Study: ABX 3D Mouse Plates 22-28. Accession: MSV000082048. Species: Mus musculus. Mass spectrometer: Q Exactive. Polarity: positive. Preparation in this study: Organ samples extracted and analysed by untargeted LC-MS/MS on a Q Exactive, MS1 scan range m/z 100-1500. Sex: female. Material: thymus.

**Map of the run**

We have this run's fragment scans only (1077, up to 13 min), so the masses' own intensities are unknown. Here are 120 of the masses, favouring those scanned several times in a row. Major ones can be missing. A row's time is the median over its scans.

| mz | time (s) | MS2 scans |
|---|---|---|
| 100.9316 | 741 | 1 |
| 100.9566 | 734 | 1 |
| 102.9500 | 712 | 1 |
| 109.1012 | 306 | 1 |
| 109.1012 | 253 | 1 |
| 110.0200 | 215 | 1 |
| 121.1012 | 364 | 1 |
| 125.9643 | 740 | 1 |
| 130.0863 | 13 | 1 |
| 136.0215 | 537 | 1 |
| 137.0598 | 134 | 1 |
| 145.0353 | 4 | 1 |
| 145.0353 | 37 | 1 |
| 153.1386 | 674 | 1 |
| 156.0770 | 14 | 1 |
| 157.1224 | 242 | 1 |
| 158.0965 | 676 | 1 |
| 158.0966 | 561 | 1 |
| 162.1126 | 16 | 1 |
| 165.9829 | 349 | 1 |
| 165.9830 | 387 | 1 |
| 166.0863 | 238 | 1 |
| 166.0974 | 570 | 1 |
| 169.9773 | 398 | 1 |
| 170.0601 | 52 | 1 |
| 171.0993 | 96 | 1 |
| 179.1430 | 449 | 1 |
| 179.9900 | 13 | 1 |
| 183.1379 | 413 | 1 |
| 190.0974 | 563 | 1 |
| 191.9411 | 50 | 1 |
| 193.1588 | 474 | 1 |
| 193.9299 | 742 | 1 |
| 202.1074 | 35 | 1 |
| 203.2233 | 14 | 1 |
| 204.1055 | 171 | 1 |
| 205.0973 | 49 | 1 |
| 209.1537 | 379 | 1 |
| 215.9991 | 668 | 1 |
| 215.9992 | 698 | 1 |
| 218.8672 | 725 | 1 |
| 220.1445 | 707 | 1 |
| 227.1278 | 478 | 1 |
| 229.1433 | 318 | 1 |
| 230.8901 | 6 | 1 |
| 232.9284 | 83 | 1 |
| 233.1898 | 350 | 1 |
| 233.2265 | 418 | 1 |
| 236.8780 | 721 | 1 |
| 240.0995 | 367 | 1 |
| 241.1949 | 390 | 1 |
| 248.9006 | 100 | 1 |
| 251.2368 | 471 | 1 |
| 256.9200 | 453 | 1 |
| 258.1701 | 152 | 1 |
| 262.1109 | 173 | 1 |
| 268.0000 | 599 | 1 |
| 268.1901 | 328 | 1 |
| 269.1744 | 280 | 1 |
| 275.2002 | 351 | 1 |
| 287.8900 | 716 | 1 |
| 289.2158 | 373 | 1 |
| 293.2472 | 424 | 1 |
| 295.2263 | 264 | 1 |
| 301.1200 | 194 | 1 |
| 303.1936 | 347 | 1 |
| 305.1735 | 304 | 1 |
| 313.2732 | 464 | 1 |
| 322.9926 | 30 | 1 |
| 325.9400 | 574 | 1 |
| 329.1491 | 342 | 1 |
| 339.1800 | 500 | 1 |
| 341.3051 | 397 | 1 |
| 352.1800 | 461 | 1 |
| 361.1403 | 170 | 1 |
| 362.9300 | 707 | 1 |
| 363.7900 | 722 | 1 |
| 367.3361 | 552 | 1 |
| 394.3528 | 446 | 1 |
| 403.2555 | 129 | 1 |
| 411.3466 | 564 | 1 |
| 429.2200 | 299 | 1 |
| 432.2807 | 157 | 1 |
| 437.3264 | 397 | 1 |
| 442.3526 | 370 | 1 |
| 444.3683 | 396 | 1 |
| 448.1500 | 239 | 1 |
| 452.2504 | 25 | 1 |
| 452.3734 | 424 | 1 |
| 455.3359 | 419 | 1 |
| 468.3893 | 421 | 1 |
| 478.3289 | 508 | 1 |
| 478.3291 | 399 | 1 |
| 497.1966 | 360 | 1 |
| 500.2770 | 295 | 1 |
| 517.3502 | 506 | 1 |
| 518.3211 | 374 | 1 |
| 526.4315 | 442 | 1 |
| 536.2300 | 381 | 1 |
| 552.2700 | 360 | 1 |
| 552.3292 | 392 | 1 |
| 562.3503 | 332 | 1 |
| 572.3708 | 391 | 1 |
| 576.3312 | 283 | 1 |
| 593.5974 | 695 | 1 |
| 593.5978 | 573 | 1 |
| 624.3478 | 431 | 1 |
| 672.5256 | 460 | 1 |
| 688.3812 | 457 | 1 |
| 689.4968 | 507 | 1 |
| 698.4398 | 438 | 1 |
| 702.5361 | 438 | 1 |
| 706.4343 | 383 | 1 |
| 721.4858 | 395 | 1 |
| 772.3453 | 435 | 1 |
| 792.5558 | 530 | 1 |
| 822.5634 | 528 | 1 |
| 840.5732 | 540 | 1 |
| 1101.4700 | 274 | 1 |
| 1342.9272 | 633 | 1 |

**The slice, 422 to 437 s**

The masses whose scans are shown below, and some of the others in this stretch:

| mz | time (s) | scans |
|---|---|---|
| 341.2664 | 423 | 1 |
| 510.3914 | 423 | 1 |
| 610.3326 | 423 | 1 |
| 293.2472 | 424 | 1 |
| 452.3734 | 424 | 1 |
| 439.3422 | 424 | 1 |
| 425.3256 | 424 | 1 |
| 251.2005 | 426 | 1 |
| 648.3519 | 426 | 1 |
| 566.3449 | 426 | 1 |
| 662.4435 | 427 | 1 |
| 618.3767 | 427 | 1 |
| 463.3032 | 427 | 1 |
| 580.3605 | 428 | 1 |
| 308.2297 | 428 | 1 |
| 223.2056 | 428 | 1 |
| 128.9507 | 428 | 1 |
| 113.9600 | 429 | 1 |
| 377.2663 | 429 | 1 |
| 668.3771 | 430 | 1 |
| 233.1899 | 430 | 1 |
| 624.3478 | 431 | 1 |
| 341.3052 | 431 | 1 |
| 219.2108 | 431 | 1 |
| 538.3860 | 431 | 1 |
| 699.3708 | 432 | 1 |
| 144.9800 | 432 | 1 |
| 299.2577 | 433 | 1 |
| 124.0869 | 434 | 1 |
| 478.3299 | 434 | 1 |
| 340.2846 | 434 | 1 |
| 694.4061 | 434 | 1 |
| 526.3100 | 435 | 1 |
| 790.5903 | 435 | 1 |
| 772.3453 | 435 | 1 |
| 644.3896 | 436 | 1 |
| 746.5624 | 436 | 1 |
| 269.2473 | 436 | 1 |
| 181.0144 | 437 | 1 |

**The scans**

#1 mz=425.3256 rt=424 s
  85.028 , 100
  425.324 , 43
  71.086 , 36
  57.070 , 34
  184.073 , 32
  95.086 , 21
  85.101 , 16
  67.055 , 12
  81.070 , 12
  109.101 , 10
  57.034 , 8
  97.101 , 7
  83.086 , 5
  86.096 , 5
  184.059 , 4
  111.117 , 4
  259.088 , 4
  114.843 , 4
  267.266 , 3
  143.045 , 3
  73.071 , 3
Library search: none. Formula candidates: C25H45O5+, score 0.88. The first would be C25H44O5 as [M+H]+. Assuming C25H45O5+: fragment formulas: 109.101 C8H13+, 97.101 C7H13+, 95.086 C7H11+, 85.101 C6H13+, 85.028 C4H5O2+, 83.086 C6H11+, 81.070 C6H9+, 71.086 C5H11+, 67.055 C5H7+, 57.070 C4H9+, 57.034 C3H5O+.

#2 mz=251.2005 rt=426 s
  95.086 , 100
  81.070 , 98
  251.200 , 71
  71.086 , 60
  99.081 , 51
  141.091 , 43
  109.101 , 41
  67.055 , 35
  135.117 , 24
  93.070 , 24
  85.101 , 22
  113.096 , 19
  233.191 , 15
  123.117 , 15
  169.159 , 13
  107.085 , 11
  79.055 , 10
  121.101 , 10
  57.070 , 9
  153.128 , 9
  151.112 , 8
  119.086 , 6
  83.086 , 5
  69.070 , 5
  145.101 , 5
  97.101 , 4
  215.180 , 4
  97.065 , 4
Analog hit: FA 18:2;O | [M+H-H2O]+ | delta -28.0313 | -C2H4. Ion formula C16H27O2+. The scaffold is a hypothesis.
Assigned peaks:
251.200: precursor
233.191: C16H25O+
215.180: C16H23+
153.128: C10H17O+
135.117: C10H15+
123.117: C9H15+
121.101: C9H13+
119.086: C9H11+
113.096: C7H13O+
109.101: C8H13+
107.085: C8H11+
99.081: C6H11O+
97.101: C7H13+
97.065: C6H9O+
95.086: C7H11+
93.070: C7H9+
85.101: C6H13+
83.086: C6H11+
81.070: C6H9+
79.055: C6H7+
71.086: C5H11+
69.070: C5H9+
67.055: C5H7+
57.070: C4H9+

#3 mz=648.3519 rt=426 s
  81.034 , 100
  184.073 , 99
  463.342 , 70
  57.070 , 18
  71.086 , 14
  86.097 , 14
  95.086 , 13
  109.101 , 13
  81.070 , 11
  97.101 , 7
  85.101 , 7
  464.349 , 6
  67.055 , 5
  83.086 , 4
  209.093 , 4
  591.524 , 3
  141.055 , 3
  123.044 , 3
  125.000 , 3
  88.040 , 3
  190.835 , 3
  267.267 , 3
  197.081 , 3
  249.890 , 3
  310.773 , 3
A weak lead: PS 25:3;O, C31H54NO11P, [M+H]+. Confidence 0.61.
Assigned peaks:
463.342: C28H47O5+
184.073: C5H15NO4P+
109.101: C8H13+
97.101: C7H13+
95.086: C7H11+
86.097: C5H12N+
85.101: C6H13+
81.070: C6H9+
81.034: C5H5O+
71.086: C5H11+
67.055: C5H7+
57.070: C4H9+

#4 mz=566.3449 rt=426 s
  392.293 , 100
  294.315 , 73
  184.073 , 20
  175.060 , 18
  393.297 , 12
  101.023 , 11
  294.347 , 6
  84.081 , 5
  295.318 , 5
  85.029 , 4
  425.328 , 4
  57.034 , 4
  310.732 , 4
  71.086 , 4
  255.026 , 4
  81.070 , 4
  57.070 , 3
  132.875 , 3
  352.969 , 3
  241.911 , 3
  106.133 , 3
A weak lead: PE O-22:2;O2, C27H52NO9P, [M+H]+. Confidence 0.67.
Assigned peaks:
425.328: C25H45O5+
392.293: C20H43NO4P+
294.315: C20H40N+
184.073: C5H15NO4P+
175.060: C7H11O5+
101.023: C4H5O3+
85.029: C4H5O2+
84.081: C5H10N+
57.034: C3H5O+

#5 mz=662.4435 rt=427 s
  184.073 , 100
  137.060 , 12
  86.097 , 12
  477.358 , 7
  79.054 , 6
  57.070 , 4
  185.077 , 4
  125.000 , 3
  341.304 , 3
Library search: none. Formula: undetermined. By mass alone: 86.097 C5H12N+, 79.054 C6H7+.

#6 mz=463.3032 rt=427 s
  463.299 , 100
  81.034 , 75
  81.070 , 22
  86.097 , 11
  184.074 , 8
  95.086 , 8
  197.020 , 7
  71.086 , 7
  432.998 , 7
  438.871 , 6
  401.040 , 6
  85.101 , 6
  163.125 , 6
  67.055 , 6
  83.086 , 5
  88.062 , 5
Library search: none. Formula: undetermined. By mass alone: 95.086 C7H11+, 86.097 C5H12N+, 85.101 C6H13+, 83.086 C6H11+, 81.070 C6H9+, 81.034 C5H5O+, 71.086 C5H11+, 67.055 C5H7+.

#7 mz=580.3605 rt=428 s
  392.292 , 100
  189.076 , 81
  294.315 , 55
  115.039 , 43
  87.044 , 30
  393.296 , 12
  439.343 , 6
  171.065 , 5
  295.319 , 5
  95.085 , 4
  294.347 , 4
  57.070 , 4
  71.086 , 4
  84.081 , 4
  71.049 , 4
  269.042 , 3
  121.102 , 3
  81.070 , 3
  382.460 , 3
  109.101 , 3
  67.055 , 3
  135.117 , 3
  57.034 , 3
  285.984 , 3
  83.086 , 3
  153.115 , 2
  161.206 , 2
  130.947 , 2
Best ion formula, uncertain: C28H55NO9P+. Confidence 0.65.
Assigned peaks:
439.343: C26H47O5+
392.292: C20H43NO4P+
294.315: C20H40N+
189.076: C8H13O5+
171.065: C8H11O4+
115.039: C5H7O3+
95.085: C7H11+
87.044: C4H7O2+
57.070: C4H9+

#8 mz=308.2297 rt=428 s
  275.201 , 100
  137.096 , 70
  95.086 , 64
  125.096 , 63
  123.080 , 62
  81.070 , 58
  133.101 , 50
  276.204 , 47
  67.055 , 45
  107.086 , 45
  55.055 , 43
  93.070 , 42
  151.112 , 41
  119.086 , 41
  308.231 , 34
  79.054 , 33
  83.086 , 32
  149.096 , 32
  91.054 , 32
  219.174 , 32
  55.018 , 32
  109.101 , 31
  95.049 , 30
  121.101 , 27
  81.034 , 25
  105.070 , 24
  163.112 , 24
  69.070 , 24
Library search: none. Formula: undetermined. By mass alone: 125.096 C8H13O+, 109.101 C8H13+, 107.086 C8H11+, 105.070 C8H9+, 95.086 C7H11+, 95.049 C6H7O+, 93.070 C7H9+, 91.054 C7H7+, 83.086 C6H11+, 81.070 C6H9+, 81.034 C5H5O+, 79.054 C6H7+, 69.070 C5H9+, 67.055 C5H7+, 55.055 C4H7+, 55.018 C3H3O+. Commonly read as 91.054 (benzyl or tropylium), though other structures fit.

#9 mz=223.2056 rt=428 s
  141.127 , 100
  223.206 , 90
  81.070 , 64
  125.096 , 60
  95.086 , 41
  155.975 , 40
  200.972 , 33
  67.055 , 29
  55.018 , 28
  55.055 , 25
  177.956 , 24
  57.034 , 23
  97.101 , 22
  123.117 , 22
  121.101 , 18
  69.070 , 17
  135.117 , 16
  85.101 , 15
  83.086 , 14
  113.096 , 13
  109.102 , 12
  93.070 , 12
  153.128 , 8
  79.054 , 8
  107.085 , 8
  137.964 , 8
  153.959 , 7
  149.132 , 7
Ion formula C15H27O+; adduct and structure open. Confidence 1.00.
Assigned peaks:
223.206: precursor
153.128: C10H17O+
149.132: C11H17+
141.127: C9H17O+
135.117: C10H15+
125.096: C8H13O+
123.117: C9H15+
121.101: C9H13+
113.096: C7H13O+
109.102: C8H13+
107.085: C8H11+
97.101: C7H13+
95.086: C7H11+
93.070: C7H9+
85.101: C6H13+
83.086: C6H11+
81.070: C6H9+
79.054: C6H7+
69.070: C5H9+
67.055: C5H7+
57.034: C3H5O+
55.055: C4H7+
55.018: C3H3O+

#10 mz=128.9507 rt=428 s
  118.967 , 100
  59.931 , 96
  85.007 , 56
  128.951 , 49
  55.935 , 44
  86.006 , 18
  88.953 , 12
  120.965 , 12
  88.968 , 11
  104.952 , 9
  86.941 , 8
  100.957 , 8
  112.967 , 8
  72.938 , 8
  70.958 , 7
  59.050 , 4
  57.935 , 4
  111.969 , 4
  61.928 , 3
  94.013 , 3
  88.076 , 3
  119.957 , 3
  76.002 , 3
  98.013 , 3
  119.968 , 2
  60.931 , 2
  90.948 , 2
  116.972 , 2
Likely inorganic or metal-containing ion. Confidence 0.80.

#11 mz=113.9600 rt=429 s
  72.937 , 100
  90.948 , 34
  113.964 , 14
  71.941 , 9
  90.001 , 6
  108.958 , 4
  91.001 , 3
Likely inorganic or metal-containing ion. Confidence 0.80.

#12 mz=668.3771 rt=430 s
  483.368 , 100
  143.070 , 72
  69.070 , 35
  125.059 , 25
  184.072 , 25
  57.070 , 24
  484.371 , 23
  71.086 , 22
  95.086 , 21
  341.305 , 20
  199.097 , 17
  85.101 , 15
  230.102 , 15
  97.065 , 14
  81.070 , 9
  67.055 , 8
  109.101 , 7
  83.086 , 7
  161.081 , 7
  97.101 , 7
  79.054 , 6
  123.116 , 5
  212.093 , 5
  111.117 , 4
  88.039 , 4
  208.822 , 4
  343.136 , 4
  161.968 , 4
A weak lead: PS 25:1;O2, C31H58NO12P, [M+H]+. Confidence 0.85.
Assigned peaks:
483.368: C28H51O6+
341.305: C21H41O3+
230.102: C10H16NO5+
199.097: C10H15O4+
184.072: C5H15NO4P+
161.081: C7H13O4+
143.070: C7H11O3+
125.059: C7H9O2+
123.116: C9H15+
111.117: C8H15+
109.101: C8H13+
97.101: C7H13+
97.065: C6H9O+
95.086: C7H11+
88.039: C3H6NO2+
85.101: C6H13+
83.086: C6H11+
81.070: C6H9+
79.054: C6H7+
71.086: C5H11+
69.070: C5H9+
67.055: C5H7+
57.070: C4H9+

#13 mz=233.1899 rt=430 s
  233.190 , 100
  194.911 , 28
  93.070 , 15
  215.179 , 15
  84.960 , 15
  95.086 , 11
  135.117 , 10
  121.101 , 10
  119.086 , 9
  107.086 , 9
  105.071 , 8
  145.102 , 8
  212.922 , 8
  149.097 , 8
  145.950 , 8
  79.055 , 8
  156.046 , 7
Ion formula C16H25O+; adduct and structure open. Confidence 0.98.
Structure candidates for C16H24O [M+H]+, most likely first:
CC1=CCC(C2OCC3CC=C(C)C2C3)CC1: 0.10
other: 0.90
Assigned peaks:
233.190: precursor
215.179: C16H23+
149.097: C10H13O+
145.102: C11H13+
135.117: C10H15+
121.101: C9H13+
119.086: C9H11+
107.086: C8H11+
105.071: C8H9+
95.086: C7H11+
93.070: C7H9+
79.055: C6H7+

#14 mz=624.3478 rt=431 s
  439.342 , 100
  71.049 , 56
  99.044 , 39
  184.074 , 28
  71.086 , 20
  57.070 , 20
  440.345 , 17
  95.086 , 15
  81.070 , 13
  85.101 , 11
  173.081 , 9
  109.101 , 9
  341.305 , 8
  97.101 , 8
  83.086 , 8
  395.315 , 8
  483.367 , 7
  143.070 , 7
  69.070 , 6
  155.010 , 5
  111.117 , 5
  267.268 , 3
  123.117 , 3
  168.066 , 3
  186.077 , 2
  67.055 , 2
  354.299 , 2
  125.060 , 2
A weak lead: PS 23:1;O, C29H54NO11P, [M+H]+. Confidence 0.73.
Assigned peaks:
483.367: C28H51O6+
439.342: C26H47O5+
395.315: C24H43O4+
341.305: C21H41O3+
184.074: C5H15NO4P+
173.081: C8H13O4+
155.010: C3H8O5P+
143.070: C7H11O3+
111.117: C8H15+
109.101: C8H13+
99.044: C5H7O2+
97.101: C7H13+
95.086: C7H11+
85.101: C6H13+
83.086: C6H11+
81.070: C6H9+
71.086: C5H11+
71.049: C4H7O+
69.070: C5H9+
57.070: C4H9+

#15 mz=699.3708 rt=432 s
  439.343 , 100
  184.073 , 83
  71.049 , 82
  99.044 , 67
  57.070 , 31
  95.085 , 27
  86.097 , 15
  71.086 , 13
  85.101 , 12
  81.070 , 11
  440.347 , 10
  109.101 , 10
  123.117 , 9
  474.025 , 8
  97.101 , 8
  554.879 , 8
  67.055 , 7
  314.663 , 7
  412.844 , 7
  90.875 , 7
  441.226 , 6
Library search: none. Formula candidates: C41H49F2N4O4+, score 0.48. By mass alone: 123.117 C9H15+, 109.101 C8H13+, 99.044 C5H7O2+, 97.101 C7H13+, 95.085 C7H11+, 86.097 C5H12N+, 85.101 C6H13+, 81.070 C6H9+, 71.086 C5H11+, 71.049 C4H7O+, 57.070 C4H9+.

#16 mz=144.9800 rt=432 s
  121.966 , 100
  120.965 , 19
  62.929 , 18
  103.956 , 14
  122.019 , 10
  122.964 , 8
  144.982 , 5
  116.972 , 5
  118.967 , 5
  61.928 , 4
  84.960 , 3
Likely inorganic or metal-containing ion. Confidence 0.80.

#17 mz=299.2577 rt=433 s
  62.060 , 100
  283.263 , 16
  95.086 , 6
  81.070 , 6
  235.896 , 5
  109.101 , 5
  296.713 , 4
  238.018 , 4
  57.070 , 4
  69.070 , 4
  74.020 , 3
Best ion formula, uncertain: C18H35O3+. This ion alone may not settle the call. Some main peaks are unassigned, so the spectrum may be mixed.

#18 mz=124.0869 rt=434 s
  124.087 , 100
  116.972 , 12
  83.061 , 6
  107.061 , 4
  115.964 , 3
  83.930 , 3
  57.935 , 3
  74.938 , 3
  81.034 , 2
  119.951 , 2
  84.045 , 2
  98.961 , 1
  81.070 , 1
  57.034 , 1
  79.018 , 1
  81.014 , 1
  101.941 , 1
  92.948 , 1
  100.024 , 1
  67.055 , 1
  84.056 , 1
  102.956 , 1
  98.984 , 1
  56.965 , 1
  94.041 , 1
Ion formula C6H10N3+; adduct and structure open.

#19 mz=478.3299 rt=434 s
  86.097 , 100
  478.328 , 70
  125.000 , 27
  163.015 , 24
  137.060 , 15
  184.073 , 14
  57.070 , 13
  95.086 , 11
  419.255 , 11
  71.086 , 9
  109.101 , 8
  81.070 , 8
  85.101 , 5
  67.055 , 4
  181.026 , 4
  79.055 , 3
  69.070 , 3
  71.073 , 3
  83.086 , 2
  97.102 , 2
Probably LPC 16:0, C24H50NO7P, as [M+H-H2O]+. Confidence 0.80.
Assigned peaks:
478.328: precursor
419.255: C21H40O6P+
184.073: C5H15NO4P+
163.015: C5H8O4P+
137.060: C8H9O2+
125.000: C2H6O4P+
109.101: C8H13+
95.086: C7H11+
86.097: C5H12N+
85.101: C6H13+
81.070: C6H9+
71.086: C5H11+
57.070: C4H9+

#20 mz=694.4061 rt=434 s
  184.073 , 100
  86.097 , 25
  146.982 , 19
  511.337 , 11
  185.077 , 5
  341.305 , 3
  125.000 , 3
Best ion formula, uncertain: C35H62NNaO9P+. Confidence 0.62.
Assigned peaks:
146.982: C2H5NaO4P+
86.097: C5H12N+

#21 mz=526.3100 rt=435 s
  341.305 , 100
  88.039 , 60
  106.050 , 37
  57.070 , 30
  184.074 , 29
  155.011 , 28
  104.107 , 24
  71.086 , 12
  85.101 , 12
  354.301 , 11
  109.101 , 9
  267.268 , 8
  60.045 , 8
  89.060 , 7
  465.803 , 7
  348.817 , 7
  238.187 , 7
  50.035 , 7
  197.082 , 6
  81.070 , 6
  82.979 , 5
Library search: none. Formula: undetermined. By mass alone: 109.101 C8H13+, 106.050 C3H8NO3+, 104.107 C5H14NO+, 89.060 C4H9O2+, 88.039 C3H6NO2+, 85.101 C6H13+, 81.070 C6H9+, 71.086 C5H11+, 60.045 C2H6NO+, 57.070 C4H9+. Commonly read as 104.107 (choline), though other structures fit.

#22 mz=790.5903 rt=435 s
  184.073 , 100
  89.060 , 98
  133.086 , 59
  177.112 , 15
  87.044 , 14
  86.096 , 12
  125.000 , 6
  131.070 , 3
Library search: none. Formula: undetermined. By mass alone: 133.086 C6H13O3+, 89.060 C4H9O2+, 87.044 C4H7O2+, 86.096 C5H12N+. Commonly read as 133.086 (polyethylene glycol unit), 89.060 (polyethylene glycol unit), though other structures fit.

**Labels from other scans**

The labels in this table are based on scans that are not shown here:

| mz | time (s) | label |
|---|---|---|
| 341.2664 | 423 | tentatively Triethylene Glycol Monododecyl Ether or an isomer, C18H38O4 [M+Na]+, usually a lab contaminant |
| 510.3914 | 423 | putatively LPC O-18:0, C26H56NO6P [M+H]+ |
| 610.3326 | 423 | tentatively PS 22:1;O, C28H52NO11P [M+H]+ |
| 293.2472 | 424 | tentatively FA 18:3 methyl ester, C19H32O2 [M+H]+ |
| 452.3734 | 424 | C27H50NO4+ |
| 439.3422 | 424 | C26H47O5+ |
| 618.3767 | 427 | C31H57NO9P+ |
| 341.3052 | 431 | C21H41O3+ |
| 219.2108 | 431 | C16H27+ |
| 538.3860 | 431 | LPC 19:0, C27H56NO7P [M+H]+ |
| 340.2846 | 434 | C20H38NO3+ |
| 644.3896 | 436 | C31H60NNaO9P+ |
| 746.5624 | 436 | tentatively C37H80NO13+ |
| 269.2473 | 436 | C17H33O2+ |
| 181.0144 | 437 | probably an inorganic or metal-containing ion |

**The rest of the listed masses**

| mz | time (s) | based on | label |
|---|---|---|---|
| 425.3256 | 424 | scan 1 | unlabelled |
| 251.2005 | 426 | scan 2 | C16H27O2+ |
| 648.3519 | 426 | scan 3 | tentatively PS 25:3;O, C31H54NO11P [M+H]+ |
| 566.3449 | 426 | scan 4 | tentatively PE O-22:2;O2, C27H52NO9P [M+H]+ |
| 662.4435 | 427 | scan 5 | unlabelled |
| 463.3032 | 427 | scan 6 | unlabelled |
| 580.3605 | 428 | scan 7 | tentatively C28H55NO9P+ |
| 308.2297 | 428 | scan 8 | unlabelled |
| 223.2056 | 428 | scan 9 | C15H27O+ |
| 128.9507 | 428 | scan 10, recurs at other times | probably an inorganic or metal-containing ion (perhaps background, or a peak's tail) |
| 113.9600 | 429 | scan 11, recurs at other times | probably an inorganic or metal-containing ion (perhaps background, or a peak's tail) |
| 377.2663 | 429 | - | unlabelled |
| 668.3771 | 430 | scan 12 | tentatively PS 25:1;O2, C31H58NO12P [M+H]+ |
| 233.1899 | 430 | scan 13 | C16H25O+ |
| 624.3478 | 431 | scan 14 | tentatively PS 23:1;O, C29H54NO11P [M+H]+ |
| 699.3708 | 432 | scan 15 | unlabelled |
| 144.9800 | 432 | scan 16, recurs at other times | probably an inorganic or metal-containing ion (perhaps background, or a peak's tail) |
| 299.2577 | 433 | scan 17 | tentatively C18H35O3+ (the spectrum may be mixed) |
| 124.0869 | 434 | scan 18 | probably C6H10N3+ |
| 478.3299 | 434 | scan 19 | likely LPC 16:0, C24H50NO7P [M+H-H2O]+ |
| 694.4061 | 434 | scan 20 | tentatively C35H62NNaO9P+ |
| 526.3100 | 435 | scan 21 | unlabelled |
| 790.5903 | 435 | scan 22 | unlabelled |
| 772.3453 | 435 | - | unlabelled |